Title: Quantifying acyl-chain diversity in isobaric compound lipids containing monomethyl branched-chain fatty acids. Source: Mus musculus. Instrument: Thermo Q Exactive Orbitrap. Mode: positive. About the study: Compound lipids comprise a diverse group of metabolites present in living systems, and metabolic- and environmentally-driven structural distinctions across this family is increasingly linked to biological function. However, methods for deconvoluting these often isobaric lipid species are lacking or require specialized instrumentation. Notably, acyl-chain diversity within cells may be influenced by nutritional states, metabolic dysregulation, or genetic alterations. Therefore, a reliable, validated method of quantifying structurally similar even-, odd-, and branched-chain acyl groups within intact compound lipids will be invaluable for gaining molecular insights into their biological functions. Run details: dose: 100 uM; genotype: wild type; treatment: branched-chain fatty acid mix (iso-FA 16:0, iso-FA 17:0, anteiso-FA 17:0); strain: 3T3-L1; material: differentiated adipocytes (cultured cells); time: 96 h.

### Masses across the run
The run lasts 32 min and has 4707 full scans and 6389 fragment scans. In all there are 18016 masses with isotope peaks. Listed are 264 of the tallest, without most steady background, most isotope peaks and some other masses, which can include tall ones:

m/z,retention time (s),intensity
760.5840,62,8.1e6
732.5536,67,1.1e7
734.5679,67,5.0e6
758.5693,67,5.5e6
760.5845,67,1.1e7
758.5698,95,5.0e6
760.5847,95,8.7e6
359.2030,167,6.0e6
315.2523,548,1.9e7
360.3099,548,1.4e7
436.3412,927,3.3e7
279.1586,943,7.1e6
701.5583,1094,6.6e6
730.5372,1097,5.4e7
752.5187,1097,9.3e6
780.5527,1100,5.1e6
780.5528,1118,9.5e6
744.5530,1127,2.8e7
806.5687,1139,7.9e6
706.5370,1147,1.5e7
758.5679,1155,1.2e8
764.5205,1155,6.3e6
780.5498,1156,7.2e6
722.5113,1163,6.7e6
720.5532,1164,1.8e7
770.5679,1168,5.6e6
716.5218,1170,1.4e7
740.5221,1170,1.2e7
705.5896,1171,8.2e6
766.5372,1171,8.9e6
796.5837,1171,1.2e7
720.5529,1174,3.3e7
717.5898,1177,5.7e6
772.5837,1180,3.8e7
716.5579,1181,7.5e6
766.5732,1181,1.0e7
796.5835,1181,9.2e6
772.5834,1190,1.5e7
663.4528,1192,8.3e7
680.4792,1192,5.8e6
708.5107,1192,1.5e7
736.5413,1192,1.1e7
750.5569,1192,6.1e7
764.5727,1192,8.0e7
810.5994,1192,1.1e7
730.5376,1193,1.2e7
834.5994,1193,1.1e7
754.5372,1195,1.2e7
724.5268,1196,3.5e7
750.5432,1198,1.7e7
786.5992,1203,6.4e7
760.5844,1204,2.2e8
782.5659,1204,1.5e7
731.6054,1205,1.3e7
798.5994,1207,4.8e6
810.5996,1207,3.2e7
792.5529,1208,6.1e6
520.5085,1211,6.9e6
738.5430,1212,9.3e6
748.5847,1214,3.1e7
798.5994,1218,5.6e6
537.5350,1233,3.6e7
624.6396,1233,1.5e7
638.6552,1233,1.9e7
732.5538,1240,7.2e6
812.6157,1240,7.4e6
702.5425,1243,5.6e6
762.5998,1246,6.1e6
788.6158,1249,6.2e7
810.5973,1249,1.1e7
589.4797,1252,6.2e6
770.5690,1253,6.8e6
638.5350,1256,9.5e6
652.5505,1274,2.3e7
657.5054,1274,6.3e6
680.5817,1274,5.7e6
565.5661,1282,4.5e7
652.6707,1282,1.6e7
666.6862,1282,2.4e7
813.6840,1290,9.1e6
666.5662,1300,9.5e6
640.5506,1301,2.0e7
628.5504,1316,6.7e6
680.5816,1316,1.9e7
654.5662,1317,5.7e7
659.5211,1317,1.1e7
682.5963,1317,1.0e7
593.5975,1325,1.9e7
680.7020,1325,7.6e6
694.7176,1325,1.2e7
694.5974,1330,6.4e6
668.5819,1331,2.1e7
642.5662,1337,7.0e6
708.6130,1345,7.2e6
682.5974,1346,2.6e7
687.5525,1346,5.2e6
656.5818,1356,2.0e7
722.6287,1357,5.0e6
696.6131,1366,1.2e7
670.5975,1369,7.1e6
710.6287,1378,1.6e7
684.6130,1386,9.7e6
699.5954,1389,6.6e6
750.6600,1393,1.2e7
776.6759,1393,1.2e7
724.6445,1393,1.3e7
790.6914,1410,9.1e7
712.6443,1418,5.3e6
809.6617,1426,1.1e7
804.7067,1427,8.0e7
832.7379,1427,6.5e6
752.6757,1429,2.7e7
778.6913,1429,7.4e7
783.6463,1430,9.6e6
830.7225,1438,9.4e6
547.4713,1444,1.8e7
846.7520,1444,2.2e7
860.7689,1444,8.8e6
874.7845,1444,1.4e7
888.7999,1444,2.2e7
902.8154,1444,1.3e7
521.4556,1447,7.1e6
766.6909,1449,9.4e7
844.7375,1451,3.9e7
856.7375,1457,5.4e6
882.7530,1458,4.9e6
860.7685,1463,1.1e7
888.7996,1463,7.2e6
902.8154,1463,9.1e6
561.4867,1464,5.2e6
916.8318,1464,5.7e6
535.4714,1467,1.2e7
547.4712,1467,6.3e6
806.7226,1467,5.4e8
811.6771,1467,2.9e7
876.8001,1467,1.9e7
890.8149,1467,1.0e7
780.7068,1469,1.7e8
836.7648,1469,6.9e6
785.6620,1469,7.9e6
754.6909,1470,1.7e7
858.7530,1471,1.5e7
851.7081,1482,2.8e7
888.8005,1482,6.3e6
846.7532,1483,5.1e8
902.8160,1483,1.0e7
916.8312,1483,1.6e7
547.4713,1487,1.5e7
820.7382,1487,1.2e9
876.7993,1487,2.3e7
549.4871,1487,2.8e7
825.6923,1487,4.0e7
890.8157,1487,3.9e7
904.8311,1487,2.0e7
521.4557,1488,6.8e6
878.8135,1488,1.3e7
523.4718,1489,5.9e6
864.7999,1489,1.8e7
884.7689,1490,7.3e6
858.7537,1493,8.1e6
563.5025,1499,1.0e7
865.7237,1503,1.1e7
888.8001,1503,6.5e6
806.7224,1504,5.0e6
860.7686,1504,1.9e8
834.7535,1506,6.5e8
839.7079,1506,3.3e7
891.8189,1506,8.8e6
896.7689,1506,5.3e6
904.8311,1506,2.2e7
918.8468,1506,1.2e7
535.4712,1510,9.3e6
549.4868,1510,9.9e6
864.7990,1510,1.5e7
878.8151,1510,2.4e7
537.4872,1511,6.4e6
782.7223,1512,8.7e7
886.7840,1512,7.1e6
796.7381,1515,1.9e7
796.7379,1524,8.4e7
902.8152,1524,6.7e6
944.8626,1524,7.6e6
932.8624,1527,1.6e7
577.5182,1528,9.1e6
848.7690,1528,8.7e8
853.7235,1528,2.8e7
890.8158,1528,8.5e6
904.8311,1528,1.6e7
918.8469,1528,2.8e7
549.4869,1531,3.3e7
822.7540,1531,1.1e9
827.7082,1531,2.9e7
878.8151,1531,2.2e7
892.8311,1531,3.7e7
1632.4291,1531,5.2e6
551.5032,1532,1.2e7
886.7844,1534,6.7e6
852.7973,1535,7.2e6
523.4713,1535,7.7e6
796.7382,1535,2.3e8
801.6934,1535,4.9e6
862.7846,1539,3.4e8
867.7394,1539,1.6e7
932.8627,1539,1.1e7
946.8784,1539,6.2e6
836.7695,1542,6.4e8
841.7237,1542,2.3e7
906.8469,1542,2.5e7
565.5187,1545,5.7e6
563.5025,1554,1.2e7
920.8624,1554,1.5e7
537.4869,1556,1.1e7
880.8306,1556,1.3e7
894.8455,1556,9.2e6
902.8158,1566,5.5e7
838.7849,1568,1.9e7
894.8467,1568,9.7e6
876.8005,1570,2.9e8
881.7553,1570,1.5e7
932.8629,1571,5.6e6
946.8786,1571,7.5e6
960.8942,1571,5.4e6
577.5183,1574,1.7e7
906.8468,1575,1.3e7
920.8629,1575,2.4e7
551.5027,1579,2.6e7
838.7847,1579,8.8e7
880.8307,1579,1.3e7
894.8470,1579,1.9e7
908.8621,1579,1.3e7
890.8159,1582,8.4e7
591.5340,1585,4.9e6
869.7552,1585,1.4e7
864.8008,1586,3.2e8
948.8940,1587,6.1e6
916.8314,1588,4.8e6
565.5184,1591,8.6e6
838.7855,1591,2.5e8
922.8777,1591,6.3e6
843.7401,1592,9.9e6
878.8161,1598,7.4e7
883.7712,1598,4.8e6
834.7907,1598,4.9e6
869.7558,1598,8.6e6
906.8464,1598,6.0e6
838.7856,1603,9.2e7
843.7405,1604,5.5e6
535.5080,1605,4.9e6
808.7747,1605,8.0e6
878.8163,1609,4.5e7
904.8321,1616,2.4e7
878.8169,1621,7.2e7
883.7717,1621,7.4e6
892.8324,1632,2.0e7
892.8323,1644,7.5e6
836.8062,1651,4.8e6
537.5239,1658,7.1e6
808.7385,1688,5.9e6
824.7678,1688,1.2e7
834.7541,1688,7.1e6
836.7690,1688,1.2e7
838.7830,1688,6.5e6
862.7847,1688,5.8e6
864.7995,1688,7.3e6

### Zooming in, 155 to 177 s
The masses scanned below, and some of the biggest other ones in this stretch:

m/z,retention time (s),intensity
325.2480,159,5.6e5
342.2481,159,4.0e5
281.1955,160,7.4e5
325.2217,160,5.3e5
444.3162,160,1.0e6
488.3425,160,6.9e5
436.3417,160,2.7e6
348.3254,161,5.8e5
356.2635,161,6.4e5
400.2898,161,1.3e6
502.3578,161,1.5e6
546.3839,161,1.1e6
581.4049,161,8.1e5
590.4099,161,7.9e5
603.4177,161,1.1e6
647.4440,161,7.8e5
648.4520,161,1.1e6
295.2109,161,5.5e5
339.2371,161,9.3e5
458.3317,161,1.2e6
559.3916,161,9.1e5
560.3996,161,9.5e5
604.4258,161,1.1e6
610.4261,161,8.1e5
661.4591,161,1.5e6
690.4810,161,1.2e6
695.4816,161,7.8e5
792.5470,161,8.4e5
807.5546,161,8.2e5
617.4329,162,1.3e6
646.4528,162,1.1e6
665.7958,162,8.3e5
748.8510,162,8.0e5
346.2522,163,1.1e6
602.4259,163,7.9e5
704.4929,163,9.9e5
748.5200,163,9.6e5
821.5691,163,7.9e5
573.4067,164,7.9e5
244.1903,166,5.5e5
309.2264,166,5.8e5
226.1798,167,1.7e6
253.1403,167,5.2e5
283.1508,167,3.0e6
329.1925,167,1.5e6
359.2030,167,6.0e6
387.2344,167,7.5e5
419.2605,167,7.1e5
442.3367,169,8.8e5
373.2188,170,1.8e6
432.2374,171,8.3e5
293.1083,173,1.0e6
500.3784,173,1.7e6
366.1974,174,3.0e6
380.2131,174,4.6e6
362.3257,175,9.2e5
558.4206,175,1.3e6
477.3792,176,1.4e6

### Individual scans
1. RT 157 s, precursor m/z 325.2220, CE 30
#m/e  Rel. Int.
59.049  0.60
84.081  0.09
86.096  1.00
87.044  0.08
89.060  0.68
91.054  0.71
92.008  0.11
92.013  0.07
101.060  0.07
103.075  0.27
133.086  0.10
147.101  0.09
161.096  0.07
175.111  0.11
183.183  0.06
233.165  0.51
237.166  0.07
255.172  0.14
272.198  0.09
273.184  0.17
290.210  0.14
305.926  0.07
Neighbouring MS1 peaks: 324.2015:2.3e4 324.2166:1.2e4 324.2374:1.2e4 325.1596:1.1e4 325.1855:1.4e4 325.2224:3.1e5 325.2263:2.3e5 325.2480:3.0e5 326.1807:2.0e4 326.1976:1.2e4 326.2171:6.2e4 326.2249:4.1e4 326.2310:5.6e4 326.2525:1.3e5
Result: By mass alone: 147.101 C7H15O3+, 133.086 C6H13O3+, 103.075 C5H11O2+, 101.060 C5H9O2+, 91.054 C7H7+, 89.060 C4H9O2+, 87.044 C4H7O2+, 86.096 C5H12N+, 84.081 C5H10N+, 59.049 C3H7O+. Possible markers: 91.054 (benzyl or tropylium), 89.060 (polyethylene glycol unit), 86.096 (leucine or isoleucine immonium). Formula: undetermined. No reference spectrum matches. The spectrum may be mixed.

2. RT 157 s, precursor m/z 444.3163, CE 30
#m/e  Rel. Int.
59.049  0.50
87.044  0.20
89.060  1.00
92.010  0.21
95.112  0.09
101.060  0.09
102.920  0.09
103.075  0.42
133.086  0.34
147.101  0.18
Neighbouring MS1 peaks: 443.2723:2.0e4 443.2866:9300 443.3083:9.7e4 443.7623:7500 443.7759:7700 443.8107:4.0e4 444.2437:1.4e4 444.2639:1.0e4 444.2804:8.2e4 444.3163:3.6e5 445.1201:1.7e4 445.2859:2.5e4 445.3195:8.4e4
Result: Likely formula C20H42O9 ([M+NH4]+, ion C20H46NO9+). Confidence 0.97.
Peaks:
- 59.049 C3H7O+
- 87.044 C4H7O2+
- 89.060 C4H9O2+
- 101.060 C5H9O2+
- 103.075 C5H11O2+
- 133.086 C6H13O3+
- 147.101 C7H15O3+

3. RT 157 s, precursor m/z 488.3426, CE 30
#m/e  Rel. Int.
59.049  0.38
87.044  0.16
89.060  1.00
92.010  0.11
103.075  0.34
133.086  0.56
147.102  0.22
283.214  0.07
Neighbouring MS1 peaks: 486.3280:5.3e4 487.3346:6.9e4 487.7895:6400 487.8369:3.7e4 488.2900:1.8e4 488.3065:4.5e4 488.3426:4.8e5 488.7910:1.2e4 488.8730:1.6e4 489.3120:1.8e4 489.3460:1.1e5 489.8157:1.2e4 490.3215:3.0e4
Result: Likely formula C22H46O10 ([M+NH4]+, ion C22H50NO10+). Confidence 0.98.
Peaks:
- 59.049 C3H7O+
- 87.044 C4H7O2+
- 89.060 C4H9O2+
- 103.075 C5H11O2+
- 133.086 C6H13O3+
- 147.102 C7H15O3+
Possible structures for C22H46O10 [M+NH4]+ (probability):
- CCCOCCOCCOCCOCCOCCOCCOCCOCCOCCOC: 0.28
- COCCOCCOCCOCCOCCOCCOCCOCCOCCOC(C)C: 0.11
- something else: 0.61

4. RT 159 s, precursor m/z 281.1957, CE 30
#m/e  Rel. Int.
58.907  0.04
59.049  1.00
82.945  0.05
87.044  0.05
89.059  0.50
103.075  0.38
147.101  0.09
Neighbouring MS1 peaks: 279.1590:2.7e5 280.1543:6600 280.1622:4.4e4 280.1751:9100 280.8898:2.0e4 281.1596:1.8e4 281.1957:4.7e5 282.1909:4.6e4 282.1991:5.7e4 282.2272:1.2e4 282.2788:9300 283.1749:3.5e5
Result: Likely formula C13H28O6 ([M+H]+, ion C13H29O6+). Confidence 0.98.
Peaks:
- 59.049 C3H7O+
- 87.044 C4H7O2+
- 89.059 C4H9O2+
- 103.075 C5H11O2+
- 147.101 C7H15O3+

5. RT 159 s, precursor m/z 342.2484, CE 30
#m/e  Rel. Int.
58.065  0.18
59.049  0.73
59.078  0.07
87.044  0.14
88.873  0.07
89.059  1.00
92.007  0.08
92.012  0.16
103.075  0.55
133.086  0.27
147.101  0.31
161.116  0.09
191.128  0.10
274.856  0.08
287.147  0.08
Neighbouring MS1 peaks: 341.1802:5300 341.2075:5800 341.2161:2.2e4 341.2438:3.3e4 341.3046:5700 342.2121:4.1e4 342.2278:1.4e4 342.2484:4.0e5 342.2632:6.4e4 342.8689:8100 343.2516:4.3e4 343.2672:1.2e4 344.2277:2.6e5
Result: Likely formula C15H32O7 ([M+NH4]+, ion C15H36NO7+). Confidence 0.95.
Peaks:
- 59.049 C3H7O+
- 87.044 C4H7O2+
- 89.059 C4H9O2+
- 103.075 C5H11O2+
- 133.086 C6H13O3+
- 147.101 C7H15O3+
- 161.116 C8H17O3+
Possible structures for C15H32O7 [M+NH4]+ (probability):
- CCOCCOCCOCCOCCOCCOCCOC: 0.18
- something else: 0.82

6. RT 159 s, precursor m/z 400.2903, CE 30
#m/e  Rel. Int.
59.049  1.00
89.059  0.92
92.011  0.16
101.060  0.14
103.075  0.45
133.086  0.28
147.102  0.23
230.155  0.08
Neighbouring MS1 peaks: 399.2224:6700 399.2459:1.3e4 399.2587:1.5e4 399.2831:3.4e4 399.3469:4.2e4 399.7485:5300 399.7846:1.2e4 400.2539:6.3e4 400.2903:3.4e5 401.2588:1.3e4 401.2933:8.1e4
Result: Likely formula C18H38O8 ([M+NH4]+, ion C18H42NO8+). Confidence 0.98.
Peaks:
- 59.049 C3H7O+
- 89.059 C4H9O2+
- 101.060 C5H9O2+
- 103.075 C5H11O2+
- 133.086 C6H13O3+
- 147.102 C7H15O3+

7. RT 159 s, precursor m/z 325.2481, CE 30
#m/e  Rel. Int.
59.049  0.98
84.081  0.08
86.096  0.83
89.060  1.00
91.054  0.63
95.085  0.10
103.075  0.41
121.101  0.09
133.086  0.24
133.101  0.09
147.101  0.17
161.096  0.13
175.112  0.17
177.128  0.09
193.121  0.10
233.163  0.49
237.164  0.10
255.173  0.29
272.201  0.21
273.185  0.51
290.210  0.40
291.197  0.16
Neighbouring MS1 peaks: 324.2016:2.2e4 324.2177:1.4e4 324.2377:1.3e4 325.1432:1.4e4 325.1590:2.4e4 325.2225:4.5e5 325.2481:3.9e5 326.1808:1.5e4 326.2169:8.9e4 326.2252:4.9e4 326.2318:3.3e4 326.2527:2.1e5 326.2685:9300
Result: Mass differences fit H2O + NH3 to 290.210. By mass alone: 147.101 C7H15O3+, 133.101 C10H13+, 133.086 C6H13O3+, 121.101 C9H13+, 103.075 C5H11O2+, 95.085 C7H11+, 91.054 C7H7+, 89.060 C4H9O2+, 86.096 C5H12N+, 84.081 C5H10N+, 59.049 C3H7O+. Possible markers: 133.086 (polyethylene glycol unit), 91.054 (benzyl or tropylium), 89.060 (polyethylene glycol unit). Formula: undetermined. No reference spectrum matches. The spectrum may be mixed.

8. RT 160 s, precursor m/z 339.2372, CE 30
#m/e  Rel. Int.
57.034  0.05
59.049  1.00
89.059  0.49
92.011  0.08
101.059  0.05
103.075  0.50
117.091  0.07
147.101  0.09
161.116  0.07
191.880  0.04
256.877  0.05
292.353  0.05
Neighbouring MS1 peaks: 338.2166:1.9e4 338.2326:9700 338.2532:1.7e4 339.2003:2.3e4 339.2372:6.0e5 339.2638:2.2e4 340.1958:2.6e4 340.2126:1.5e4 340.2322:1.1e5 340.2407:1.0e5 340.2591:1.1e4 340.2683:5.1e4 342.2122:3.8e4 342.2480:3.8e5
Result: Likely formula C16H34O7 ([M+H]+, ion C16H35O7+). Confidence 0.98. Likely class: Organooxygen compounds.
Peaks:
- 57.034 C3H5O+
- 59.049 C3H7O+
- 89.059 C4H9O2+
- 101.059 C5H9O2+
- 103.075 C5H11O2+
- 117.091 C6H13O2+
- 147.101 C7H15O3+
- 161.116 C8H17O3+

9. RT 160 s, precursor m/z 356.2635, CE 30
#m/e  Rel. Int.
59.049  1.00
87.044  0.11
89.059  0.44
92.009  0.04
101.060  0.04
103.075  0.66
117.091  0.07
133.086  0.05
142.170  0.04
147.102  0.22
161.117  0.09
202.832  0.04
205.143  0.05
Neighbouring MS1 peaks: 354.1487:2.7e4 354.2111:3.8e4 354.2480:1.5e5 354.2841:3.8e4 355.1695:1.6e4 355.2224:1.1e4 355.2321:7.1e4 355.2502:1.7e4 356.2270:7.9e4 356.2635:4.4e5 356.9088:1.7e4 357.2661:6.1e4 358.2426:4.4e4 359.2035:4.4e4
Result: Comes out with scan 8, and together they fit one molecule, C16H34O7, as [M+H]+ there and [M+NH4]+ here. That would make the ion C16H38NO7+.
Peaks:
- 59.049 C3H7O+
- 87.044 C4H7O2+
- 89.059 C4H9O2+
- 101.060 C5H9O2+
- 103.075 C5H11O2+
- 117.091 C6H13O2+
- 133.086 C6H13O3+
- 147.102 C7H15O3+
- 161.117 C8H17O3+

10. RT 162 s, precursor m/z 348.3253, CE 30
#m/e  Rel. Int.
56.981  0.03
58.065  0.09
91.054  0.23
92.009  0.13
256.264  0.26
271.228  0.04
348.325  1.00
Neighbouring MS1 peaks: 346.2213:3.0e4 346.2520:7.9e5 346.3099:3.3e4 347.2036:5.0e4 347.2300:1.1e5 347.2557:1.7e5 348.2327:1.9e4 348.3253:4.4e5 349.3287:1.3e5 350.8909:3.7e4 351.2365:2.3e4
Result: Ion formula C23H42NO+; adduct and structure open. This scan alone may not settle the call.

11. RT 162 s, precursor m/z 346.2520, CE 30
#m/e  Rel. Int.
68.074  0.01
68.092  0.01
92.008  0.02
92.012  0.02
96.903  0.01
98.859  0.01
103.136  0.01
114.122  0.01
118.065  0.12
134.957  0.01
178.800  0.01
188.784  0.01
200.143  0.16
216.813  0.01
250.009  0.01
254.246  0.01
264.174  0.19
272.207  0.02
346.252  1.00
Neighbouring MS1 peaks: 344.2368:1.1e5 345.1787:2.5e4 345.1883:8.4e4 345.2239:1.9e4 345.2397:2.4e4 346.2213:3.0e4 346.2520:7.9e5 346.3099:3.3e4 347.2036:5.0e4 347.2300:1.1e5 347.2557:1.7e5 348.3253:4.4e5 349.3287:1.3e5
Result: Tentative formulas, best first: C25H32N+ 0.78. Assuming C25H32N+: assigned product ions: 264.174 C19H22N+, 200.143 C14H18N+, 118.065 C8H8N+. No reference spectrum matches.

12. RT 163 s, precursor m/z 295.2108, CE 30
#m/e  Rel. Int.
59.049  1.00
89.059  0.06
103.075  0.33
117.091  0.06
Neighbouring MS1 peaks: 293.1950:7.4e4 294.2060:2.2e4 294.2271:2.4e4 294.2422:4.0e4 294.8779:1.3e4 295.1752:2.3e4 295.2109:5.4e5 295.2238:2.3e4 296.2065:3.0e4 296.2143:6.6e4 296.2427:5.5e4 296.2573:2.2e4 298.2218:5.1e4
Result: Likely formula C14H30O6 ([M+H]+, ion C14H31O6+). Confidence 0.98.
Peaks:
- 59.049 C3H7O+
- 89.059 C4H9O2+
- 103.075 C5H11O2+
- 117.091 C6H13O2+
Possible structures for C14H30O6 [M+H]+ (probability):
- COCCOCCCOCCCOCCOCCOC (in silico): 0.08
- CC(O)COCC(C)OCCOC(C)COCC(C)O: 0.06
- CC(O)COC(C)COCCOCC(C)OCC(C)O: 0.05
- OCCCOCCCOCCCOCCOCCCO (in silico): 0.03
- something else: 0.78

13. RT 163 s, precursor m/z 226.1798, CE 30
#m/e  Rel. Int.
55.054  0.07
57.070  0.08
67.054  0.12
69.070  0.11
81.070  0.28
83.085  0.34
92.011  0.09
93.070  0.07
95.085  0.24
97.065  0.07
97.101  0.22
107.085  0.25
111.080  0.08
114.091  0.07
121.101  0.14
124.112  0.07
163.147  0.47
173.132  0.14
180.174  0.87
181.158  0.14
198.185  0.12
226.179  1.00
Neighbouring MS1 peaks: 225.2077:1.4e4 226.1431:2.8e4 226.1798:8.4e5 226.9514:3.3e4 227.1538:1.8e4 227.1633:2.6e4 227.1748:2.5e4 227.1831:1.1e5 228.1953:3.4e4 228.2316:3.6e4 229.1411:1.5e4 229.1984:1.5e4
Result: Ion formula C13H24NO2+; adduct and structure open. Confidence 1.00.
Peaks:
- 55.054 C4H7+
- 57.070 C4H9+
- 67.054 C5H7+
- 69.070 C5H9+
- 81.070 C6H9+
- 83.085 C6H11+
- 93.070 C7H9+
- 95.085 C7H11+
- 97.065 C6H9O+
- 97.101 C7H13+
- 107.085 C8H11+
- 111.080 C7H11O+
- 114.091 C6H12NO+
- 121.101 C9H13+
- 124.112 C8H14N+
- 163.147 C12H19+
- 173.132 C13H17+
- 180.174 C12H22N+
- 181.158 C12H21O+
- 198.185 C12H24NO+
- 226.179 C13H24NO2+ precursor

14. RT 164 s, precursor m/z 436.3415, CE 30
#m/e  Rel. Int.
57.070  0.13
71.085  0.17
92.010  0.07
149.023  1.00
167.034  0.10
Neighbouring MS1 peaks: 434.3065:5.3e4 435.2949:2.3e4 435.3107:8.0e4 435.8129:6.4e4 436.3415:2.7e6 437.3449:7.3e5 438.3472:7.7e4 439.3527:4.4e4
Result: Likely formula C26H42O4 ([M+NH4]+, ion C26H46NO4+). Confidence 0.92.
Peaks:
- 57.070 C4H9+
- 71.085 C5H11+
- 149.023 C8H5O3+
- 167.034 C8H7O4+
Possible structures for C26H42O4 [M+NH4]+ (probability):
- Dinonyl phthalate, CCCCCCCCCOC(=O)c1ccccc1C(=O)OCCCCCCCCC: 0.11
- Octyl decyl phthalate, CCCCCCCCCCOC(=O)c1ccccc1C(=O)OCCCCCCCC: 0.05
- 1-O-heptyl 2-O-undecyl benzene-1,2-dicarboxylate, CCCCCCCCCCCOC(=O)c1ccccc1C(=O)OCCCCCCC: 0.04
- bis(2-ethylheptyl) benzene-1,2-dicarboxylate, CCCCCC(CC)COC(=O)c1ccccc1C(=O)OCC(CC)CCCCC: 0.03
- something else: 0.77

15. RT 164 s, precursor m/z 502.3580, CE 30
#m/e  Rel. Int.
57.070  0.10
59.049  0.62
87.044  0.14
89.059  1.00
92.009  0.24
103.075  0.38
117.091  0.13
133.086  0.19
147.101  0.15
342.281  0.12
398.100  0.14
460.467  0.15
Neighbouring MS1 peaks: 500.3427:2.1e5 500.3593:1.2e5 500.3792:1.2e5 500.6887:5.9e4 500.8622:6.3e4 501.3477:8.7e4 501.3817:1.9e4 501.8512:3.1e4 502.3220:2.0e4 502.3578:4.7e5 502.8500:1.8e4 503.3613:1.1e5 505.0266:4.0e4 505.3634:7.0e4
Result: Likely formula C23H48O10 ([M+NH4]+, ion C23H52NO10+). Confidence 0.93.
Peaks:
- 57.070 C4H9+
- 59.049 C3H7O+
- 87.044 C4H7O2+
- 89.059 C4H9O2+
- 103.075 C5H11O2+
- 117.091 C6H13O2+
- 133.086 C6H13O3+
- 147.101 C7H15O3+
Possible structures for C23H48O10 [M+NH4]+ (probability):
- CCCCOCCOCCOCCOCCOCCOCCOCCOCCOCCOC: 0.45
- CCCCCOCCOCCOCCOCCOCCOCCOCCOCCOCCO: 0.03
- something else: 0.52

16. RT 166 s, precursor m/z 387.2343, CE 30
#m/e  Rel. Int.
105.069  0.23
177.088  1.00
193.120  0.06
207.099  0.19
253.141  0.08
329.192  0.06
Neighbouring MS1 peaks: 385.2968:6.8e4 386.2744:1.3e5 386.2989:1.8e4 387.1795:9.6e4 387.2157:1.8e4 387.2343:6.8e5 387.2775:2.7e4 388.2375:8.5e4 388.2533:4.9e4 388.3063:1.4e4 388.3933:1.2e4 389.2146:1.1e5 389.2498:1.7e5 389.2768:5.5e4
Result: Ion formula probably C16H31N6O5+. Another ion of the same compound would help confirm this. Confidence 0.84.
Peaks:
- 105.069 C8H9+
- 177.088 C7H9N6+
- 193.120 C8H13N6+
- 207.099 C8H11N6O+
- 253.141 C10H17N6O2+
- 329.192 C13H25N6O4+

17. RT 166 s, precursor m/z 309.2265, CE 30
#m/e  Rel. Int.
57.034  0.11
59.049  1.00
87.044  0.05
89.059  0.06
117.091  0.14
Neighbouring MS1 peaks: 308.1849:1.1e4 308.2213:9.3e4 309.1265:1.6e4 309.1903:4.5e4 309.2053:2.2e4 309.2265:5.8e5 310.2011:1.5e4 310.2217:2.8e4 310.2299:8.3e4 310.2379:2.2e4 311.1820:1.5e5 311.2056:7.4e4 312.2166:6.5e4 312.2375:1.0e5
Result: Likely formula C15H32O6 ([M+H]+, ion C15H33O6+). Confidence 0.98.
Peaks:
- 57.034 C3H5O+
- 59.049 C3H7O+
- 87.044 C4H7O2+
- 89.059 C4H9O2+
- 117.091 C6H13O2+
Possible structures for C15H32O6 [M+H]+ (probability):
- PPG (5), CC(O)COC(C)COC(C)COC(C)COC(C)CO: 0.28
- CC(O)COCC(C)OC(C)COCC(C)OC(C)CO: 0.08
- CC(O)COC(C)COCC(C)OCC(C)OCC(C)O: 0.04
- OCCCOCCCOCCCOCCCOCCCO: 0.03
- something else: 0.57

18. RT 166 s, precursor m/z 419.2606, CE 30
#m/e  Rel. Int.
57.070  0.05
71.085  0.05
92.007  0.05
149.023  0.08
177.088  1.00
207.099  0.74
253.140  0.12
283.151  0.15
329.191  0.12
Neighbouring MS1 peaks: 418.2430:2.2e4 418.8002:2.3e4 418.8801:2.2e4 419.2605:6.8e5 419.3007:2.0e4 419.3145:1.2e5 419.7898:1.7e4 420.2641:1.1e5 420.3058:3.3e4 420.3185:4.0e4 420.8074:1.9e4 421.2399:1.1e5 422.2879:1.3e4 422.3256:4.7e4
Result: Tentatively COCCN(COC)c1nc(N(CCOC)COC)nc(N(COC)COC)n1 or a related isomer (C17H34N6O6, [M+H]+). Confidence 0.51.
Peaks:
- 57.070 C4H9+
- 71.085 C5H11+
- 149.023 C8H5O3+
- 177.088 C7H9N6+
- 207.099 C8H11N6O+
- 253.140 C9H21N2O6+
- 283.151 C13H21N3O4+•
Possible structures for C17H34N6O6 [M+H]+ (probability):
- COCCN(COC)c1nc(N(CCOC)COC)nc(N(COC)COC)n1: 0.41
- something else: 0.59

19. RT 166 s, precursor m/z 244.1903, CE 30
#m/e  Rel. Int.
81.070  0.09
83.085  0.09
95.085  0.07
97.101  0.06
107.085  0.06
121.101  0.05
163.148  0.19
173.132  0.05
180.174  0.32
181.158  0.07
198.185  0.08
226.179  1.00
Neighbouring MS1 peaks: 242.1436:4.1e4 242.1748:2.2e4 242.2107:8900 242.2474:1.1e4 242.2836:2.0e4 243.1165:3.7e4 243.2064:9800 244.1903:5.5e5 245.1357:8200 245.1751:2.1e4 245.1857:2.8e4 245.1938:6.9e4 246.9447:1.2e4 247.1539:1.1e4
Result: Likely formula C13H25NO3 ([M+H]+, ion C13H26NO3+). Confidence 0.98. Likely class: Fatty Acyls.
Peaks:
- 81.070 C6H9+
- 83.085 C6H11+
- 95.085 C7H11+
- 97.101 C7H13+
- 107.085 C8H11+
- 121.101 C9H13+
- 163.148 C12H19+
- 173.132 C13H17+
- 180.174 C12H22N+
- 181.158 C12H21O+
- 198.185 C12H24NO+
- 226.179 C13H24NO2+
Possible structures for C13H25NO3 [M+H]+ (probability):
- 13-amino-13-oxotridecanoic acid, NC(=O)CCCCCCCCCCCC(=O)O (in silico): 0.21
- something else: 0.79

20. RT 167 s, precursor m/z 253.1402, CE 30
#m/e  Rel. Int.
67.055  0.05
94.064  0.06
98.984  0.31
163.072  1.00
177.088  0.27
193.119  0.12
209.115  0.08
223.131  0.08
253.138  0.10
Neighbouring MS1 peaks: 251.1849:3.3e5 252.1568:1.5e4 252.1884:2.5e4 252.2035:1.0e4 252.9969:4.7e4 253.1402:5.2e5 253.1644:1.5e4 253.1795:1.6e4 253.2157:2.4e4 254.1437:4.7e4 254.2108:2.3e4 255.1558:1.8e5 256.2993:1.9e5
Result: Elutes with scan 18, which has this ion among its fragments, so it may be a piece broken off in the ion source. Without that clue: Mass differences fit C2H4O2 to 193.119. By mass alone: 67.055 C5H7+. Formula: undetermined. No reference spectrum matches.

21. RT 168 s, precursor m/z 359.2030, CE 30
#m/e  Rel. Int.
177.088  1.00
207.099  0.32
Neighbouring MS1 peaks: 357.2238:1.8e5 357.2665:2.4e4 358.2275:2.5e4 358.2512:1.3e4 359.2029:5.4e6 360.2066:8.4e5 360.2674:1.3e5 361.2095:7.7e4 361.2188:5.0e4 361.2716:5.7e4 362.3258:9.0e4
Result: Ion formula C14H27N6O5+; adduct and structure open. Confidence 0.97.
Peaks:
- 177.088 C7H9N6+

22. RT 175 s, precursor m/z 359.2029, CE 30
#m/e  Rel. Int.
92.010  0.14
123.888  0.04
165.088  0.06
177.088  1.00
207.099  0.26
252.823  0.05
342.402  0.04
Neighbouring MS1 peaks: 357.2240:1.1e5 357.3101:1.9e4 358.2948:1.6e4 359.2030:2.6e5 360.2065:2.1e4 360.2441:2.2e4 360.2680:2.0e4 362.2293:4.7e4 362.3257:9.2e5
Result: Ion formula C14H27N6O5+; adduct and structure open. This scan alone may not settle the call. Confidence 0.95.
Peaks:
- 165.088 C6H9N6+
- 177.088 C7H9N6+

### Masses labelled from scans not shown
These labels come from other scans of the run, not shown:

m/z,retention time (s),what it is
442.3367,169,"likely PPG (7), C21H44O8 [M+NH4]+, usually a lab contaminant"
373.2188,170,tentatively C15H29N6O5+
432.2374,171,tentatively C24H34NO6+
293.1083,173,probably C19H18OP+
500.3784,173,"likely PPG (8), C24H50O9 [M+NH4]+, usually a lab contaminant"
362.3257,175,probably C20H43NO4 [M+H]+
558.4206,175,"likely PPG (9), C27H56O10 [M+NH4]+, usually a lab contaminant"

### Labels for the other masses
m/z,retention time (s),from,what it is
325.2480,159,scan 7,unlabelled
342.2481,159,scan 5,probably C15H32O7 [M+NH4]+
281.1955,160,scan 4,probably C13H28O6 [M+H]+
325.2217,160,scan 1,unlabelled
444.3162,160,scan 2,probably C20H42O9 [M+NH4]+
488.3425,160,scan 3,probably C22H46O10 [M+NH4]+
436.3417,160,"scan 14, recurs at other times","probably C26H42O4 [M+NH4]+ (perhaps background, or a peak's tail)"
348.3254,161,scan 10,probably C23H42NO+
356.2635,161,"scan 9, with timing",probably [M+NH4]+ of the molecule that gives 339.2371 (C16H34O7)
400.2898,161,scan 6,probably C18H38O8 [M+NH4]+
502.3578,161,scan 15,"probably C23H48O10 [M+NH4]+, in a PEG-type series, so probably a contaminant"
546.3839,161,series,"likely a PEG-type polymer or detergent, in a series 44.026 Da apart in neutral mass"
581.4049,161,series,"likely a PEG-type polymer or detergent, in a series 44.026 Da apart in neutral mass"
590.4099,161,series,"likely a PEG-type polymer or detergent, in a series 44.026 Da apart in neutral mass"
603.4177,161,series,"likely a PEG-type polymer or detergent, in a series 44.026 Da apart in neutral mass"
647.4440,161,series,"likely a PEG-type polymer or detergent, in a series 44.026 Da apart in neutral mass"
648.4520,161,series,"likely a PEG-type polymer or detergent, in a series 44.026 Da apart in neutral mass"
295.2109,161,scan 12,probably C14H30O6 [M+H]+
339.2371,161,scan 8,probably C16H34O7 [M+H]+
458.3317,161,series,"likely a PEG-type polymer or detergent, in a series 44.026 Da apart in neutral mass"
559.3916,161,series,"likely a PEG-type polymer or detergent, in a series 44.026 Da apart in neutral mass"
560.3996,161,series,"likely a PEG-type polymer or detergent, in a series 44.026 Da apart in neutral mass"
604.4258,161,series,"likely a PEG-type polymer or detergent, in a series 44.026 Da apart in neutral mass"
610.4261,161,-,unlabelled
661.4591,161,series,"likely a PEG-type polymer or detergent, in a series 44.026 Da apart in neutral mass"
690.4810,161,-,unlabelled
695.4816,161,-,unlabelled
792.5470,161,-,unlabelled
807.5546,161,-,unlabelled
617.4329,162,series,"likely a PEG-type polymer or detergent, in a series 44.026 Da apart in neutral mass"
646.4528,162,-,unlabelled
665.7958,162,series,"likely a PEG-type polymer or detergent, in a series 44.026 Da apart in neutral mass"
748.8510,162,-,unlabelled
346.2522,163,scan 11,unlabelled
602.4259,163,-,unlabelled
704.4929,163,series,"likely a PEG-type polymer or detergent, in a series 44.026 Da apart in neutral mass"
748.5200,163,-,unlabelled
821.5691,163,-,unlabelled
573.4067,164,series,"likely a PEG-type polymer or detergent, in a series 44.026 Da apart in neutral mass"
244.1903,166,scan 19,probably C13H25NO3 [M+H]+
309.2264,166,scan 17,probably C15H32O6 [M+H]+
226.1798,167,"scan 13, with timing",probably [M+H-H2O]+ of the molecule that gives 244.1903 (C13H25NO3)
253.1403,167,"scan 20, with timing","probably an in-source fragment of the molecule that gives 419.2605 (tentatively COCCN(COC)c1nc(N(CCOC)COC)nc(N(COC)COC)n1 or an isomer), usually a lab contaminant"
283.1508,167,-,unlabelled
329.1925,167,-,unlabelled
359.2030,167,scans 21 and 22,C14H27N6O5+
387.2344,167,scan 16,tentatively C16H31N6O5+
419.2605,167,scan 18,"tentatively COCCN(COC)c1nc(N(CCOC)COC)nc(N(COC)COC)n1 or an isomer, C17H34N6O6 [M+H]+, usually a lab contaminant"
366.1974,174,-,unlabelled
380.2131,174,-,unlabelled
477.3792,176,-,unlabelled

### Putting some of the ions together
- At 161 s, 2 masses probably come from one molecule, C16H34O7: 339.2371 [M+H]+ and 356.2635 [M+NH4]+.
- At 166 s, 2 masses probably come from one molecule, C13H25NO3: 244.1903 [M+H]+ and 226.1798 [M+H-H2O]+.
- At 167 s, 2 masses probably come from one molecule, tentatively COCCN(COC)c1nc(N(CCOC)COC)nc(N(COC)COC)n1 or an isomer (C17H34N6O6), usually a lab contaminant: 419.2605 [M+H]+ and 253.1403 fragment.